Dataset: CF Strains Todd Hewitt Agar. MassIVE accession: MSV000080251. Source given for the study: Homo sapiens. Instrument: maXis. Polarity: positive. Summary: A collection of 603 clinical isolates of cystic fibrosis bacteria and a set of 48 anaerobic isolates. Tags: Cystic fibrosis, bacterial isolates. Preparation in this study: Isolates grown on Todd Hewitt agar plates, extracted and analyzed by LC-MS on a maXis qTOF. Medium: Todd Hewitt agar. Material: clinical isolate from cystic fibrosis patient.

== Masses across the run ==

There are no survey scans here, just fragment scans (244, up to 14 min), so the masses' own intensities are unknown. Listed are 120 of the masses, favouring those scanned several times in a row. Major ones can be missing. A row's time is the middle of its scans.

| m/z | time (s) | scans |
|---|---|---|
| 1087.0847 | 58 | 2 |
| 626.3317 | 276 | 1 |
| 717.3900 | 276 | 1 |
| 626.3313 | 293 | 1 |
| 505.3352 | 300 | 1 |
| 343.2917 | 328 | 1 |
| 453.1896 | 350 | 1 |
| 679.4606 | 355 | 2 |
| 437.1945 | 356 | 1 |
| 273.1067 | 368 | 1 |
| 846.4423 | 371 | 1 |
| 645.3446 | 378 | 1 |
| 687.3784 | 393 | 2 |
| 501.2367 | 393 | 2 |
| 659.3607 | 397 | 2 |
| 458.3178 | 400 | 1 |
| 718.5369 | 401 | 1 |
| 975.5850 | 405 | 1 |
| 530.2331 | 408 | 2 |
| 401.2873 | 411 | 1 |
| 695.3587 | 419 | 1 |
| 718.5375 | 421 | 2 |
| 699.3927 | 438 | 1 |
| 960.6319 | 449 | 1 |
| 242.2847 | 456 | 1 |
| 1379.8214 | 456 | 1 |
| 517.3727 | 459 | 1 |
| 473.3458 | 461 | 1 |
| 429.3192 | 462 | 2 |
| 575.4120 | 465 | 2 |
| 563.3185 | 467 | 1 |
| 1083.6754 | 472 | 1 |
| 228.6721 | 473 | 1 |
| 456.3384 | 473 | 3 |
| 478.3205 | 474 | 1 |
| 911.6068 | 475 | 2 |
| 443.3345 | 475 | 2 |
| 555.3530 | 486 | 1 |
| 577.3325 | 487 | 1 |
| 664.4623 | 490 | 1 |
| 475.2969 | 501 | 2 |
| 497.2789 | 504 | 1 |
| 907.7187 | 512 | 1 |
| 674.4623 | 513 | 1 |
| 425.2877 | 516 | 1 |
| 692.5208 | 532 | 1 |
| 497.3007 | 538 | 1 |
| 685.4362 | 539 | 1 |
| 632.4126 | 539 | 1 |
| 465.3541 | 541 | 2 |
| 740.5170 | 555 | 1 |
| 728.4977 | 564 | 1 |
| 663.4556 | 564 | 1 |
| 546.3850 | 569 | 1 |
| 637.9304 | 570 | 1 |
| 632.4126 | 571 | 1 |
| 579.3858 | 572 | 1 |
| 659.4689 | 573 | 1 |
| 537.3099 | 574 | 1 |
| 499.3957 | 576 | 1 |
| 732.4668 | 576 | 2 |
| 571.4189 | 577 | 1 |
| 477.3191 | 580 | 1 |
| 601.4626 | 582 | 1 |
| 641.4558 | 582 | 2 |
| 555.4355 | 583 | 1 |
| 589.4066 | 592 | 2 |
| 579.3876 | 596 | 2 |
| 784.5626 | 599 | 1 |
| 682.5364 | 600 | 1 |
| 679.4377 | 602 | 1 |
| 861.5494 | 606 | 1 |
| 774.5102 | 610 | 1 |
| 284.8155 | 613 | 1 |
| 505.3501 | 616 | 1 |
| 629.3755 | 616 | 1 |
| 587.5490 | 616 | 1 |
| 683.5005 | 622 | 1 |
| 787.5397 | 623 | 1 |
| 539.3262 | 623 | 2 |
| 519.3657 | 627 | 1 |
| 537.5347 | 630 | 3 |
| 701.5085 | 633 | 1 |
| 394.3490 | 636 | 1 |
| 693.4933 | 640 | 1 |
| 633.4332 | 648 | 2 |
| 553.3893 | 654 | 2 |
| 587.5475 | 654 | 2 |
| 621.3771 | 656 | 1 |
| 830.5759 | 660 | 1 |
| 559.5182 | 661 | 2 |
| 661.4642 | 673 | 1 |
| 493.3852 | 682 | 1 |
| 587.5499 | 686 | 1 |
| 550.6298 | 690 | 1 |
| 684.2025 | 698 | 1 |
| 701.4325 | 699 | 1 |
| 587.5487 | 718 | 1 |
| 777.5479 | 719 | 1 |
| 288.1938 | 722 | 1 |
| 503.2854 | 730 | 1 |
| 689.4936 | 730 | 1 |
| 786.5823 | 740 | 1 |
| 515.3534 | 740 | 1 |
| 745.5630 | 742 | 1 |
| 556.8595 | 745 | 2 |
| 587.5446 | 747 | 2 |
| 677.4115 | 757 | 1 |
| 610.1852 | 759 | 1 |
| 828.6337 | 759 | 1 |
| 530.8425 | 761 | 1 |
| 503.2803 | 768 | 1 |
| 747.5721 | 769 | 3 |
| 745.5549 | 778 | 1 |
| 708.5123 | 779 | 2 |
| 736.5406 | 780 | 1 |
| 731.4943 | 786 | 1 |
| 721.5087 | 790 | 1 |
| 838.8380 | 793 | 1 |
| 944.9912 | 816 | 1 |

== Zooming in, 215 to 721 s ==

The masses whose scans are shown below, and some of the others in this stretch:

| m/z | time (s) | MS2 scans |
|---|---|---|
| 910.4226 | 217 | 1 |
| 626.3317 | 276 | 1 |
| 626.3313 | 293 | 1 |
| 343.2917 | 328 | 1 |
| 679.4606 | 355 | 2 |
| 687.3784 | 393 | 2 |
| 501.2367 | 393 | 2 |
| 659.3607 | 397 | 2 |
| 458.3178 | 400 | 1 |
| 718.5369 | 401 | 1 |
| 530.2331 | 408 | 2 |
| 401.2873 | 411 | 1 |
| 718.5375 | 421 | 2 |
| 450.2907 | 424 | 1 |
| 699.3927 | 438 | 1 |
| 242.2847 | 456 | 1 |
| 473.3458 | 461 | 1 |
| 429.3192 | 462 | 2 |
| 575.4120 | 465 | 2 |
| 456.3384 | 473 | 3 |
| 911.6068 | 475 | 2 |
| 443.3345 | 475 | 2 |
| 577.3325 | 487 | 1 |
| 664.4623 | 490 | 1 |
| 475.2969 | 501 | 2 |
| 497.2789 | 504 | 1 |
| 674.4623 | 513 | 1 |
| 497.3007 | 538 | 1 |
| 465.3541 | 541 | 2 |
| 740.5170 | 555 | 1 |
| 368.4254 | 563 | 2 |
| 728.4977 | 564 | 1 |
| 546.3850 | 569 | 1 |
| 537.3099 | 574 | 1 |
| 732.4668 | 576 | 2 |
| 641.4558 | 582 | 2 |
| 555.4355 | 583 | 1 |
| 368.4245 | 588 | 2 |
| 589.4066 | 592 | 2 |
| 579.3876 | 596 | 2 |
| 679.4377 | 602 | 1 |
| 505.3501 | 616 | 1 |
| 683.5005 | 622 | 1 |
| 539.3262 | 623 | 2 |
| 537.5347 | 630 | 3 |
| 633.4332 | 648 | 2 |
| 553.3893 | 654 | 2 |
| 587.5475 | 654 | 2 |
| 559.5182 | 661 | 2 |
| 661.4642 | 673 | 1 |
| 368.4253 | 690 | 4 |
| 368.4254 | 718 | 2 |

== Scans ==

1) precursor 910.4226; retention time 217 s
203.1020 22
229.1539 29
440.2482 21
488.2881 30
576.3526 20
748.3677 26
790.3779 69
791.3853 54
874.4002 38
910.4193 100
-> Mass differences fit 2 H2O to 874.4002, C6H10O5 to 748.3677.

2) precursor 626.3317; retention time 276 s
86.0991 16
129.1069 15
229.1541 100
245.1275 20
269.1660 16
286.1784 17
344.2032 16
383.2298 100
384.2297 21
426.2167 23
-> Unknown.

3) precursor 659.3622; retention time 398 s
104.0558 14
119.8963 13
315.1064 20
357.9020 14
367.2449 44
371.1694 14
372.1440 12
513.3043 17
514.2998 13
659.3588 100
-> Tentative composition C31H56NaO13+.

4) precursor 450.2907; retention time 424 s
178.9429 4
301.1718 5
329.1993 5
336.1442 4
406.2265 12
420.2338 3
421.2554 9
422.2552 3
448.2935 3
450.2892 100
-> Tentative composition C31H36N3+.

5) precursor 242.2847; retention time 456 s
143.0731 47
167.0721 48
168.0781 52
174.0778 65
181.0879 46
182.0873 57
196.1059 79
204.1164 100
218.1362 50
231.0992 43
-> Tentative composition C16H36N+. Much of the strong signal is not assigned to this ion.

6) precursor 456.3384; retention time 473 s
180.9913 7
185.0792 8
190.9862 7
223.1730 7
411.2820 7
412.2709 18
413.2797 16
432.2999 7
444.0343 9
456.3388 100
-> C31H42N3+; most likely C31H42N3 as [M]+. No structure assigned.

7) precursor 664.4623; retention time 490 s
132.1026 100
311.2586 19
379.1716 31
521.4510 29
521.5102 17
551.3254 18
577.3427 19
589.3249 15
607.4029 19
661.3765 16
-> Small ions: 132.1026 C6H14NO2+. Formula candidates: C34H66NO11+, score 0.25.

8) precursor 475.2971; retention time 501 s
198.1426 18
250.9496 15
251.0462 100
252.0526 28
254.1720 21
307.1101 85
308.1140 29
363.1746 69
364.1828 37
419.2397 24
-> C28H44O4P+; most likely C28H43O4P as [M+H]+. No structure assigned.

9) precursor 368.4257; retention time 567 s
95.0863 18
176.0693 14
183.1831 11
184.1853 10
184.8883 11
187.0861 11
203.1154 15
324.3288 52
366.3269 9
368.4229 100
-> Tentative composition C25H54N+. A better scan would help confirm this.

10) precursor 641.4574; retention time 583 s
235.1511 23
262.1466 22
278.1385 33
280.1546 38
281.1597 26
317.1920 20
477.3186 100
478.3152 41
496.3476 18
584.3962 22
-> No confident match or formula.

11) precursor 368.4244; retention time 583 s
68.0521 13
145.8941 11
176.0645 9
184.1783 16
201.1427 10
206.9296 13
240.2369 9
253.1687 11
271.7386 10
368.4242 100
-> Tentative composition C25H54N+. A better scan would help confirm this.

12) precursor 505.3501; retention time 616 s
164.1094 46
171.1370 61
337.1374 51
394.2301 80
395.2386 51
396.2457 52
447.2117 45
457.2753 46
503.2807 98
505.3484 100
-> Unassigned.

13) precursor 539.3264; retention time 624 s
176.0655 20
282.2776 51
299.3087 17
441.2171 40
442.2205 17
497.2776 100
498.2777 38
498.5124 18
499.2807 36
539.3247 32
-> The ion is C31H49NaO4P+. This ion alone may not settle the call. Much of the strong signal is not assigned to this ion.

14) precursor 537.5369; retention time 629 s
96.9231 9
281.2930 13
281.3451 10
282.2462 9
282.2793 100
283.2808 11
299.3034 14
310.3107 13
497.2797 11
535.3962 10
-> Tentative composition C34H69N2O2+. A better scan would help confirm this. Confidence 0.81.
Peak formulas, by exact mass:
281.2930 = C18H37N2+
282.2793 = C18H36NO+
299.3034 = C18H39N2O+
310.3107 = C20H40NO+
Chance of each structure for C34H68N2O2 [M+H]+:
N-[2-(hexadecanoylamino)ethyl]hexadecanamide, CCCCCCCCCCCCCCCC(=O)NCCNC(=O)CCCCCCCCCCCCCCC 15%
2-hexyl-N-[2-(2-hexyldecanoylamino)ethyl]decanamide, CCCCCCCCC(CCCCCC)C(=O)NCCNC(=O)C(CCCCCC)CCCCCCCC 3%
none of these 82%

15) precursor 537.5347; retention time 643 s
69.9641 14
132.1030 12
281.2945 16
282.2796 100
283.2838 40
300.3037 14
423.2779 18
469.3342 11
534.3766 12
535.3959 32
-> Tentative composition C34H69N2O2+. A better scan would help confirm this. Confidence 0.79.
Peak formulas, by exact mass:
281.2945 = C18H37N2+
282.2796 = C18H36NO+
Chance of each structure for C34H68N2O2 [M+H]+:
N-[2-(hexadecanoylamino)ethyl]hexadecanamide, CCCCCCCCCCCCCCCC(=O)NCCNC(=O)CCCCCCCCCCCCCCC 15%
none of these 85%

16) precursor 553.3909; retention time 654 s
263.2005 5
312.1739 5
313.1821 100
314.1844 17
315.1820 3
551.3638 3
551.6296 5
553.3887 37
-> Tentative composition C30H58NaO5S+. Confidence 0.71.
Peak formulas, by exact mass:
263.2005 = C17H27O2+
553.3887 = C30H58NaO5S+ (precursor)
Chance of each structure for C30H58O5S [M+Na]+:
Didodecyl 3,3'-sulphinylbispropionate, CCCCCCCCCCCCOC(=O)CC[S+]([O-])CCC(=O)OCCCCCCCCCCCC 37%
none of these 63%

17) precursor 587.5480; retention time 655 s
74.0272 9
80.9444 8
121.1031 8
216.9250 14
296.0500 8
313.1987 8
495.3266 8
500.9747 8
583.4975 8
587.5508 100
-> Tentative composition C36H72N2NaO2+. This ion alone may not settle the call.

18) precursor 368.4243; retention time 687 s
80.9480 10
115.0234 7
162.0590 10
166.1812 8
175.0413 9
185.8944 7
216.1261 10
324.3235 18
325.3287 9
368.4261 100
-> Tentative composition C25H54N+. A better scan would help confirm this.

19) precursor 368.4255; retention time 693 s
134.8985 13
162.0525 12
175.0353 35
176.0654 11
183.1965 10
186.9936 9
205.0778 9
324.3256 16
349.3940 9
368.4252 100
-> Tentative composition C25H54N+.

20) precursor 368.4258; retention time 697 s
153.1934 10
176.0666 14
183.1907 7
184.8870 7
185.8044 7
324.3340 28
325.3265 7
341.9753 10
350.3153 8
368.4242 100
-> Tentative composition C25H54N+. A better scan would help confirm this.

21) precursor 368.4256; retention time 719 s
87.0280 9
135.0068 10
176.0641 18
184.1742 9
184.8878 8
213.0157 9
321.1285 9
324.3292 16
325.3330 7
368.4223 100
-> Tentative composition C25H54N+. A better scan would help confirm this.

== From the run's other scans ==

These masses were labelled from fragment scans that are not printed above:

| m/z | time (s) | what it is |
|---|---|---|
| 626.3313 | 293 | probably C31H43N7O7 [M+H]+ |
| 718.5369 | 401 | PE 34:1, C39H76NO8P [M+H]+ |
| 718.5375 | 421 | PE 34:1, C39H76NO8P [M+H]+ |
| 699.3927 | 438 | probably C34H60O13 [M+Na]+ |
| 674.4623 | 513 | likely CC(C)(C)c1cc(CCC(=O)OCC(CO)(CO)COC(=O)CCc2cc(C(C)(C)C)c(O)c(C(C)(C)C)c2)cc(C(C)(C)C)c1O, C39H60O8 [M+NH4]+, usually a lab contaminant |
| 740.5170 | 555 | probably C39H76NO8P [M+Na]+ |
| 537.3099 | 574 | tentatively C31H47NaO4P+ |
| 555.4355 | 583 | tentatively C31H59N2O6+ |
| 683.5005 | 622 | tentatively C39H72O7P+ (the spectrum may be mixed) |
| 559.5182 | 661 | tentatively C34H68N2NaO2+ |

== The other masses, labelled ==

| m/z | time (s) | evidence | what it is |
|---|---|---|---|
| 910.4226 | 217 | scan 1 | unlabelled |
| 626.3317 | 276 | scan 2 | unlabelled |
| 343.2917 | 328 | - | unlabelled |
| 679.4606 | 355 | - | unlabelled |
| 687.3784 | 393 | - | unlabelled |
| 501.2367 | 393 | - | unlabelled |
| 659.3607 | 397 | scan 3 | tentatively C31H56NaO13+ |
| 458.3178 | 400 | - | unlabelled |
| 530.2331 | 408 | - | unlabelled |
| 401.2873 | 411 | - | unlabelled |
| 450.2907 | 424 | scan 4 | tentatively C31H36N3+ |
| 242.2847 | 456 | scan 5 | tentatively C16H36N+ (the spectrum may be mixed) |
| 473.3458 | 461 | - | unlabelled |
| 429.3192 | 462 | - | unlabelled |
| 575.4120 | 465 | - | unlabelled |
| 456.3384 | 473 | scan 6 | probably C31H42N3 [M]+ |
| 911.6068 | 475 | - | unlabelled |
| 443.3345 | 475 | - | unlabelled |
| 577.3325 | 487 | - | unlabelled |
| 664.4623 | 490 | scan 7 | unlabelled |
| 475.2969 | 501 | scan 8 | probably C28H43O4P [M+H]+ |
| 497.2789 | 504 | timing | probably [M+Na]+ of the molecule that gives 475.2969 (C28H43O4P) |
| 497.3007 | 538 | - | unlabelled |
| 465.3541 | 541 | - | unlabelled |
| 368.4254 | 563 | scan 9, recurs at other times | tentatively C25H54N+ (perhaps background, or a peak's tail) |
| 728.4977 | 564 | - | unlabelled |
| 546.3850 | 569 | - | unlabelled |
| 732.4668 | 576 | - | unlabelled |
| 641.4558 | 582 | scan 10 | unlabelled |
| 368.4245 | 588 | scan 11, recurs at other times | tentatively C25H54N+ (perhaps background, or a peak's tail) |
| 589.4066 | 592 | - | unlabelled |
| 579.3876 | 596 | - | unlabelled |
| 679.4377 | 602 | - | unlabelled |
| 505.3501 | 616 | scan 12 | unlabelled |
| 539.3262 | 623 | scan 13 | probably C31H49NaO4P+ (the spectrum may be mixed) |
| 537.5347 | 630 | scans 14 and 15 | tentatively C34H69N2O2+ |
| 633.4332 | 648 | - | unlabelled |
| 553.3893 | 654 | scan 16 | tentatively C30H58NaO5S+ |
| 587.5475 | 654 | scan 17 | tentatively C36H72N2NaO2+ |
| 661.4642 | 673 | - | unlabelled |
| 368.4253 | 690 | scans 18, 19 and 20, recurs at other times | tentatively C25H54N+ (perhaps background, or a peak's tail) |
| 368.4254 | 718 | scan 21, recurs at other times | tentatively C25H54N+ (perhaps background, or a peak's tail) |

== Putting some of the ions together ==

- At 501 s, 2 masses probably come from one molecule, C28H43O4P: 475.2969 [M+H]+ and 497.2789 [M+Na]+.